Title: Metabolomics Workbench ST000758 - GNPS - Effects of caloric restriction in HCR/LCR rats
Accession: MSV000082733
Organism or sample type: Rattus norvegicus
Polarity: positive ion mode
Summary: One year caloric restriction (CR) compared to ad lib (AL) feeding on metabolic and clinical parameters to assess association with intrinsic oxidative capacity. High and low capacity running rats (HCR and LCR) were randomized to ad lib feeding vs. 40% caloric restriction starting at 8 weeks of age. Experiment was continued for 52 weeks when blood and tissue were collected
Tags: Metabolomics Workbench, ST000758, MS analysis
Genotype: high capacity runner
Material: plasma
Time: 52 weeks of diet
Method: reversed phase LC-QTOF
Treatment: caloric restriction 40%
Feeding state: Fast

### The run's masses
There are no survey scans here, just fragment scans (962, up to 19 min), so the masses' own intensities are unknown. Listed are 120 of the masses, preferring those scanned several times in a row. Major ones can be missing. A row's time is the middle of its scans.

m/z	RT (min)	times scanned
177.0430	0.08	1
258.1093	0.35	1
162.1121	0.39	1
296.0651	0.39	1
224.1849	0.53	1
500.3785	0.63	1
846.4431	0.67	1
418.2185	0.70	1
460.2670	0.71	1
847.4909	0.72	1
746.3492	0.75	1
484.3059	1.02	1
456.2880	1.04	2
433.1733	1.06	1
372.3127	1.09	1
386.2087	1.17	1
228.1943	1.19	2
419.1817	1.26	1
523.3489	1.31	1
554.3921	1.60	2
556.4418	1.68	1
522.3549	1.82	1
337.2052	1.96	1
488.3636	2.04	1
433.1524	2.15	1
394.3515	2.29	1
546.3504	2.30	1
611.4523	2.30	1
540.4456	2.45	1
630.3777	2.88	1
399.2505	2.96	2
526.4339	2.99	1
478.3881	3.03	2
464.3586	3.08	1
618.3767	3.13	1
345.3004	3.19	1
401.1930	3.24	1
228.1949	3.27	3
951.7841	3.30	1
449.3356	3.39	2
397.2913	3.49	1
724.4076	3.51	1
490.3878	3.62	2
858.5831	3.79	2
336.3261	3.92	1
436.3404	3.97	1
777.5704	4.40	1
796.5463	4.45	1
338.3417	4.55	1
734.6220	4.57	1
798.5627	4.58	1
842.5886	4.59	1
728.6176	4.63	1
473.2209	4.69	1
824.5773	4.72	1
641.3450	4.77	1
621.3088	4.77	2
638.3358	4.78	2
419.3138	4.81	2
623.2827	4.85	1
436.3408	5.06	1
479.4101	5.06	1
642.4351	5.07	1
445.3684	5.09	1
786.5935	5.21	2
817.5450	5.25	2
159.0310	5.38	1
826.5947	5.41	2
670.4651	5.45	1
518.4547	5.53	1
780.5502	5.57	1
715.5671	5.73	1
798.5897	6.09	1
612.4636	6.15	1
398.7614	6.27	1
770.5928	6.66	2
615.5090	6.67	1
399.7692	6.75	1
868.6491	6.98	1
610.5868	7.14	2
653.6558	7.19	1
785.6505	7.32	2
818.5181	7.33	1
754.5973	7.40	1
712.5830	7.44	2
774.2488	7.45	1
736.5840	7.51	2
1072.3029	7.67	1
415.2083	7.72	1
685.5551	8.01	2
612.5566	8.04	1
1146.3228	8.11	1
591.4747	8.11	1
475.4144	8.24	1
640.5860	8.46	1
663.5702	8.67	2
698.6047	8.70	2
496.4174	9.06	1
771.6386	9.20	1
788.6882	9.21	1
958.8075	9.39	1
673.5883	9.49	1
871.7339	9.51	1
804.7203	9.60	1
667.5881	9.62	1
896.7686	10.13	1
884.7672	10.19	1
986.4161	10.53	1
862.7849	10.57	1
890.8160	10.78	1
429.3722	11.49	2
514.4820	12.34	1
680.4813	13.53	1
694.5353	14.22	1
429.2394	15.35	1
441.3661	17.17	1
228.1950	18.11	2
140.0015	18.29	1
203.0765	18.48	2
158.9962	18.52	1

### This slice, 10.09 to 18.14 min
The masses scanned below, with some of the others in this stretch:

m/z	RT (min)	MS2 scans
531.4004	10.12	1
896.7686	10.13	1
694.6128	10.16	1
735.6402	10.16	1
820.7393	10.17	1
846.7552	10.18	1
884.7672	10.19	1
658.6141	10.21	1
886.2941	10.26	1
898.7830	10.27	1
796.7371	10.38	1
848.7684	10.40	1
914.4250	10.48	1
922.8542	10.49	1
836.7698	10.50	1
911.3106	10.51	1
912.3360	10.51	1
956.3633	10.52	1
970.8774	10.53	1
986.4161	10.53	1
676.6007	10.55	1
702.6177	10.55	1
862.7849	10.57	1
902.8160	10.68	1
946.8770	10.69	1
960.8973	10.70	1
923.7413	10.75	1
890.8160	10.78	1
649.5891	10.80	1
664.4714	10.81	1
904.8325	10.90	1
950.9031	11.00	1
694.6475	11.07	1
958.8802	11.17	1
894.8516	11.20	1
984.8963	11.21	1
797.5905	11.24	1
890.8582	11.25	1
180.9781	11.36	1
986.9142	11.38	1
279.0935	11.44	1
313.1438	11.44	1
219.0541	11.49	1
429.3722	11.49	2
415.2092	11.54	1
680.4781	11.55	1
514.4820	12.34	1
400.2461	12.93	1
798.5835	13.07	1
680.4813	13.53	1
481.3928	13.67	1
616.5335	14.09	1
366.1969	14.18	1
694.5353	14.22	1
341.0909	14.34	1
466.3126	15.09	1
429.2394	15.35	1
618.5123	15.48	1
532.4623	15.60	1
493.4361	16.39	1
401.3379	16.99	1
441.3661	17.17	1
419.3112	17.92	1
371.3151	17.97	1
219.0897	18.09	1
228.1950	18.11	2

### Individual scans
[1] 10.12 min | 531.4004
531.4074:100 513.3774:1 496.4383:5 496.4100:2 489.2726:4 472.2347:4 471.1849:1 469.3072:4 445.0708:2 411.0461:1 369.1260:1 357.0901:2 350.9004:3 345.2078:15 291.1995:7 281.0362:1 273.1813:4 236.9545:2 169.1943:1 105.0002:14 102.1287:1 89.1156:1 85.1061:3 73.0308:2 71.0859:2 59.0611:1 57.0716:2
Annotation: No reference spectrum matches. No confident formula. By mass alone: 169.1943 C12H25+, 102.1287 C6H16N+, 71.0859 C5H11+.

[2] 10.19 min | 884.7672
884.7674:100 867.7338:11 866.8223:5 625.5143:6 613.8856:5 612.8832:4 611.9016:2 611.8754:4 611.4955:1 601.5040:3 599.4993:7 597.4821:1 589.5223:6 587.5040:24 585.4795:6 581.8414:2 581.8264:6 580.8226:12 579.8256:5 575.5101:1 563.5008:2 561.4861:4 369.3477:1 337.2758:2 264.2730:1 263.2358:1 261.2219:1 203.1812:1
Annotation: The ion is C56H102NO6+.

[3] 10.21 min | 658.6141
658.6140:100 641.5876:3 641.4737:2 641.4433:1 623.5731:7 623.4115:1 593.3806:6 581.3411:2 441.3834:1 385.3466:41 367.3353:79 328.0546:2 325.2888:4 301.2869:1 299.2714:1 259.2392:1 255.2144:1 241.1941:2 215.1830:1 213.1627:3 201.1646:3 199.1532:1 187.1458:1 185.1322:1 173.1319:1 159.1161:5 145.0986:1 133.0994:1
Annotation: Likely formula C43H76O3 ([M+NH4]+, ion C43H80NO3+).

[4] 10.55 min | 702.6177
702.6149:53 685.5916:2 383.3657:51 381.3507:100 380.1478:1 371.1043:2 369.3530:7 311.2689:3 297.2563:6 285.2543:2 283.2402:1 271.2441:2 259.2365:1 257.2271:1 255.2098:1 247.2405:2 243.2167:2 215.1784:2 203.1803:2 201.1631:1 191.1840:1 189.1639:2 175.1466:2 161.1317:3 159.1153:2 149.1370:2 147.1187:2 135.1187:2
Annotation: [M+NH4]+ of C48H76O2; probably SE 28:2/20:4, CCC=CCC=CCC=CCC=CCCCCCCC(=O)OC1CCC2(C)C(=CCC3C2CCC2(C)C(C(C)C=CC(C)C(C)C)CCC32)C1 or a near isomer. (p = 0.72). Likely class: Steroids and steroid derivatives.
Peak formulas, by exact mass:
702.6149 C48H80NO2+ (precursor)
383.3657 C28H47+
381.3507 C28H45+
369.3530 C27H45+
297.2563 C22H33+

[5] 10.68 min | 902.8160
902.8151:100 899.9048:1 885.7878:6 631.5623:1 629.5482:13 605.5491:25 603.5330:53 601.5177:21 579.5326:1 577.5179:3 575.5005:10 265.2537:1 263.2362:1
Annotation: Level 3: TG 54:3 | C57H104O6 | [M+NH4]+.
Peak formulas, by exact mass:
902.8151 C57H108NO6+ (precursor)
885.7878 C57H105O6+ (NH3 lost)
629.5482 C41H73O4+
605.5491 C39H73O4+
603.5330 C39H71O4+
601.5177 C39H69O4+
577.5179 C37H69O4+
575.5005 C37H67O4+

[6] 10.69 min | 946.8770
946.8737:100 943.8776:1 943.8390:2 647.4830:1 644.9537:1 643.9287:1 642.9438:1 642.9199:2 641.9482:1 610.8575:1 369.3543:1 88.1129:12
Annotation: Ion formula probably C60H116NO6+. (p = 0.56)

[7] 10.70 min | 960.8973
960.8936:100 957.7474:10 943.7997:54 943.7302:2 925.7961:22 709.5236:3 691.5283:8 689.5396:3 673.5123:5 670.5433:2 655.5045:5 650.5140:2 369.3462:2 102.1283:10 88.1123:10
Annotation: Ion formula probably C61H118NO6+.

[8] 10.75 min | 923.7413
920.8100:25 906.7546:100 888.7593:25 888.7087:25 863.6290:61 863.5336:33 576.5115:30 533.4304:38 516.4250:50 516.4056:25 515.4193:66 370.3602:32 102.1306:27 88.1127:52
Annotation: Comes out with scan 5, and together they fit one molecule, C57H104O6, as [M+NH4]+ there and [M+K]+ here. So this ion is probably C57H104KO6+.

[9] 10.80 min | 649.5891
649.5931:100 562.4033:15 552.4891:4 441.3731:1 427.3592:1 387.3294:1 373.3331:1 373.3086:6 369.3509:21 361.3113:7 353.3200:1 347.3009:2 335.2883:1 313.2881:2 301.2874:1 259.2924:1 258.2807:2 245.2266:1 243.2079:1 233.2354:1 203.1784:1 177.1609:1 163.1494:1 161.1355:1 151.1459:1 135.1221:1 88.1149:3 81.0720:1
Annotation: Tentatively the lipid CE 18:2 (C45H76O2, [M+H]+). This scan alone may not settle the call. (p = 0.64).
Peak formulas, by exact mass:
649.5931 C45H77O2+ (precursor)
552.4891 C38H64O2+•
373.3086 C25H41O2+
369.3509 C27H45+
361.3113 C24H41O2+
313.2881 C23H37+
301.2874 C22H37+
203.1784 C15H23+

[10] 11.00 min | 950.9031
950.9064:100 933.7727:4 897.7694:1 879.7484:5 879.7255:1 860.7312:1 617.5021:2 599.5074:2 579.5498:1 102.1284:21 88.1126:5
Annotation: Ion formula probably C60H120NO6+. This scan alone may not settle the call. (p = 0.80)

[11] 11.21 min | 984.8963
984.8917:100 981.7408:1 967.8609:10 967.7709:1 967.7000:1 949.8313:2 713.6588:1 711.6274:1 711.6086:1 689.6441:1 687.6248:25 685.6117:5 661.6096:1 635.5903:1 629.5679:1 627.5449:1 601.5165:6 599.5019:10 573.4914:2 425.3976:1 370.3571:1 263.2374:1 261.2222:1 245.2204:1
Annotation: The ion is C63H118NO6+.

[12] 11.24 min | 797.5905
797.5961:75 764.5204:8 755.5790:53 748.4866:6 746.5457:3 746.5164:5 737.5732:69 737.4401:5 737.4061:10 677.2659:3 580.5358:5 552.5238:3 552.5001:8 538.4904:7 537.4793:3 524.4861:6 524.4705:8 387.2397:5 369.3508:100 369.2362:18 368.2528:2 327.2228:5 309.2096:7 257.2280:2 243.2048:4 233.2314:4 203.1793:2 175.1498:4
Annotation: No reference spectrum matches. No confident formula. Precursor loses C2H2O to 755.5790, C2H4O2 to 737.5732.

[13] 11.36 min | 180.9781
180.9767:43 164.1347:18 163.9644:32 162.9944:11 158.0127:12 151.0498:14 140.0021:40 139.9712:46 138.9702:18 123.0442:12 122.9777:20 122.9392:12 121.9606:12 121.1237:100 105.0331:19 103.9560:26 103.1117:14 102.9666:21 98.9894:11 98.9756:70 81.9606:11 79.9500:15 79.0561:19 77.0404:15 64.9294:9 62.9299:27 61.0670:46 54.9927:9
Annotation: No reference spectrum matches. No confident formula.

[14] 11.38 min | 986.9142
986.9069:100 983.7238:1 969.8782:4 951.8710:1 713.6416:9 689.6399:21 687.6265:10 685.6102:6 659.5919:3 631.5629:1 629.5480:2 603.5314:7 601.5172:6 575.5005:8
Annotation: The ion is C63H120NO6+. (p = 1.00). Likely class: Glycerolipids.
Peak formulas, by exact mass:
986.9069 C63H120NO6+ (precursor)
713.6416 C47H85O4+
687.6265 C45H83O4+
685.6102 C45H81O4+
631.5629 C41H75O4+
629.5480 C41H73O4+
603.5314 C39H71O4+
601.5172 C39H69O4+
575.5005 C37H67O4+

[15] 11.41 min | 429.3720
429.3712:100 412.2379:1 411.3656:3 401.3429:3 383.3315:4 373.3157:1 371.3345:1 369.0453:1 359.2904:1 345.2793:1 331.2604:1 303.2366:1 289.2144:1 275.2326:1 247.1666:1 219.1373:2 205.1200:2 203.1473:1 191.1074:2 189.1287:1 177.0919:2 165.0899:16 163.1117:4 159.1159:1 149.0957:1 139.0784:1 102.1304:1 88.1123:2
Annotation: The ion is C29H49O2+.

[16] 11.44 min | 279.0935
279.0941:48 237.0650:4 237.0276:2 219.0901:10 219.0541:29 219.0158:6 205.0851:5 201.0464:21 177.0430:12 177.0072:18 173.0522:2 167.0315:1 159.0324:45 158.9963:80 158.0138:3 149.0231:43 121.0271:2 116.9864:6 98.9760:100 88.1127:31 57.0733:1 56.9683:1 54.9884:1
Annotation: The ion is C18H16OP+. Some main peaks are unassigned, so the spectrum may be mixed.

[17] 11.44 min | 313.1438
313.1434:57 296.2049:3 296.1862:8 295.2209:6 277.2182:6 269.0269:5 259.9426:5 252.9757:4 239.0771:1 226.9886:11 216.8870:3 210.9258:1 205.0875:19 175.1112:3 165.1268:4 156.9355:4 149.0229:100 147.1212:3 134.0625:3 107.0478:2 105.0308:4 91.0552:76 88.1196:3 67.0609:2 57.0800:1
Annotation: [M+H]+ of C19H20O4; probably Benzyl butyl phthalate, CCCCOC(=O)c1ccccc1C(=O)OCc1ccccc1 or a near isomer. This scan alone may not settle the call. (p = 0.83).
Peak formulas, by exact mass:
313.1434 C19H21O4+ (precursor)
165.1268 C11H17O+ (C8H4O3 lost)
149.0229 C8H5O3+ (C11H16O lost)
91.0552 C7H7+

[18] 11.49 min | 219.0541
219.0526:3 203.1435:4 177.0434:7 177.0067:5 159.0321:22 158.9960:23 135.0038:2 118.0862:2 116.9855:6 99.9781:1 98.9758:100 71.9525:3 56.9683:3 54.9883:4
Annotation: Likely metal adduct ion. (p = 0.60)

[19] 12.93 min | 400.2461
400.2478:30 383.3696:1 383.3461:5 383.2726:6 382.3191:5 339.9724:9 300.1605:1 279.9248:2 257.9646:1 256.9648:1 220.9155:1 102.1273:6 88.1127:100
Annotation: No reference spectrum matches. Ranked ion formulas (unconfirmed): C17H39NO7P+ 0.25; C24H34NO4+ 0.14. By mass alone: 102.1273 C6H16N+, 88.1127 C5H14N+.

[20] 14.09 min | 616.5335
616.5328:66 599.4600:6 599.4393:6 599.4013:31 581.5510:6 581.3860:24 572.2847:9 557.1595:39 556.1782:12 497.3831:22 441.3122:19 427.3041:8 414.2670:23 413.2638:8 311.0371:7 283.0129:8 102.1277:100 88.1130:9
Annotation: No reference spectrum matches. No confident formula. By mass alone: 102.1277 C6H16N+, 88.1130 C5H14N+.

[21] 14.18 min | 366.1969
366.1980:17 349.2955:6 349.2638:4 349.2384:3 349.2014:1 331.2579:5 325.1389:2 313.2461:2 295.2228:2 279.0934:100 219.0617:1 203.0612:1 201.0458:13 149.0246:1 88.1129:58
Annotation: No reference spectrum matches. Ranked ion formulas (unconfirmed): C25H24N3+ 0.18. By mass alone: 88.1129 C5H14N+.

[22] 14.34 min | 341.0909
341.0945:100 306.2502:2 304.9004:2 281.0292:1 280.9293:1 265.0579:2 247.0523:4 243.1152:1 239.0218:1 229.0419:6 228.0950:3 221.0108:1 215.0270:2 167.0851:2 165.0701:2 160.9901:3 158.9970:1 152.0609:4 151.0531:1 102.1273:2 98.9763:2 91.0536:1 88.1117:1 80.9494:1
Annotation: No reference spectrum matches. Ranked ion formulas (unconfirmed): C13H17N4O5S+ 0.20. Precursor loses H3PO4 to 243.1152. By mass alone: 102.1273 C6H16N+, 91.0536 C7H7+, 88.1117 C5H14N+.

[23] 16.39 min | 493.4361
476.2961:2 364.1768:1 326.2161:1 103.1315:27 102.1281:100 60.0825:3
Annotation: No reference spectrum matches. Ranked ion formulas (unconfirmed): C30H57N2O3+ 0.22. By mass alone: 102.1281 C6H16N+.

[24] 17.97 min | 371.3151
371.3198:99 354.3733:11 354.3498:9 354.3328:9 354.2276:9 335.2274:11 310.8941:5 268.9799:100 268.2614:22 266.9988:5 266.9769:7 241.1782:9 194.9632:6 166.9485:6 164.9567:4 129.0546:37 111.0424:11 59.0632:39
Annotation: The ion is C22H43O4+. This scan alone may not settle the call.

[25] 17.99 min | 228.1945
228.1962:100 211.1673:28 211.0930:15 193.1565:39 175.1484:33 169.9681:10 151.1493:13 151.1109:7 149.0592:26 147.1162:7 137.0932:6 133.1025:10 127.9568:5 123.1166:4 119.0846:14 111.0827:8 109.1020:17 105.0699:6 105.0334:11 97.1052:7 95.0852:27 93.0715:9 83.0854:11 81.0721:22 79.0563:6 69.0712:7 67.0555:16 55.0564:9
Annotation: The ion is C13H26NO2+. This scan alone may not settle the call.

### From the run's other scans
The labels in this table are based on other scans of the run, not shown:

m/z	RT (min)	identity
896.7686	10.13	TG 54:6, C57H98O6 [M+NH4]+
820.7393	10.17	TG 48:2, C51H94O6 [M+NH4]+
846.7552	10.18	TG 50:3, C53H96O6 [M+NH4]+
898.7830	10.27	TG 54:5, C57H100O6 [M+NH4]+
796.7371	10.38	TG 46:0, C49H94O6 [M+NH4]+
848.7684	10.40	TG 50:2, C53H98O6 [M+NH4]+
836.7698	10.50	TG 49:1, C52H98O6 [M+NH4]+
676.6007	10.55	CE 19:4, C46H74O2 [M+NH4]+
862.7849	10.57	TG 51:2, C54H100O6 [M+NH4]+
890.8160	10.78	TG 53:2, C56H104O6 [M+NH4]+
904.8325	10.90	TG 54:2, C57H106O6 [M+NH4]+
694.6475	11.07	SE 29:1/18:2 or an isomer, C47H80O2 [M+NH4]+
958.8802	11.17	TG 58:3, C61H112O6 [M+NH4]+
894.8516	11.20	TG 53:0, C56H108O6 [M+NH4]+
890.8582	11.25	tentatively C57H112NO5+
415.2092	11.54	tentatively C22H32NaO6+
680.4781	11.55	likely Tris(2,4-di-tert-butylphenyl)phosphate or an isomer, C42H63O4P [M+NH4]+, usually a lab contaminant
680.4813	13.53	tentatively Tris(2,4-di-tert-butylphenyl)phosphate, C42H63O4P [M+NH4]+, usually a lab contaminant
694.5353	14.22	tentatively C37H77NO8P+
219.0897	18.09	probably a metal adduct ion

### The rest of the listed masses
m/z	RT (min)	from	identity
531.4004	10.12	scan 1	no label
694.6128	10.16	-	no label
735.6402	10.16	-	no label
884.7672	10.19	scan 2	probably C56H102NO6+
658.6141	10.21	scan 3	probably C43H76O3 [M+NH4]+
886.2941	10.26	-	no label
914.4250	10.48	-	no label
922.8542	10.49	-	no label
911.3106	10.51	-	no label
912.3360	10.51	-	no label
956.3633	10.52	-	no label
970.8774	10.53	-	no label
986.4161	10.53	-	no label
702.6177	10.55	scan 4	likely SE 28:2/20:4 or an isomer, C48H76O2 [M+NH4]+
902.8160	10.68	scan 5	TG 54:3, C57H104O6 [M+NH4]+
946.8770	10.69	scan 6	tentatively C60H116NO6+
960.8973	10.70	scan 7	tentatively C61H118NO6+
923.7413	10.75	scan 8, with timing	probably [M+K]+ of the molecule that gives 902.8160 (TG 54:3)
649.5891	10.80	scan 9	tentatively CE 18:2, C45H76O2 [M+H]+
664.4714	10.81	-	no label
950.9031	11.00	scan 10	tentatively C60H120NO6+
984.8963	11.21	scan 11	probably C63H118NO6+
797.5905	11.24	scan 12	no label
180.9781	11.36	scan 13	no label
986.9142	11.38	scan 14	C63H120NO6+
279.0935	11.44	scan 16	probably C18H16OP+ (the spectrum may be mixed)
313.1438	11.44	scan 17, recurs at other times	likely Benzyl butyl phthalate or an isomer, C19H20O4 [M+H]+, usually a lab contaminant (perhaps background, or a peak's tail)
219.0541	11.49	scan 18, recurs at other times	probably a metal adduct ion (perhaps background, or a peak's tail)
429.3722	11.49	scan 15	probably C29H49O2+
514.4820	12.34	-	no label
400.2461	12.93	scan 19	no label
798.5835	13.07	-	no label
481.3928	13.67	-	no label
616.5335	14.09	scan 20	no label
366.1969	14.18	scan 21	no label
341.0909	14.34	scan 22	no label
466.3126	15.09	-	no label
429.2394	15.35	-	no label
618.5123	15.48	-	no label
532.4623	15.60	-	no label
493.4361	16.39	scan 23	no label
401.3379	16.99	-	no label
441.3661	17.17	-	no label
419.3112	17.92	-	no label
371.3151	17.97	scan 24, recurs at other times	probably C22H43O4+ (perhaps background, or a peak's tail)
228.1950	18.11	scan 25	probably C13H26NO2+

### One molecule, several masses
- At 10.68 min, 2 masses probably come from one molecule, TG 54:3 (C57H104O6): 902.8160 [M+NH4]+ and 923.7413 [M+K]+.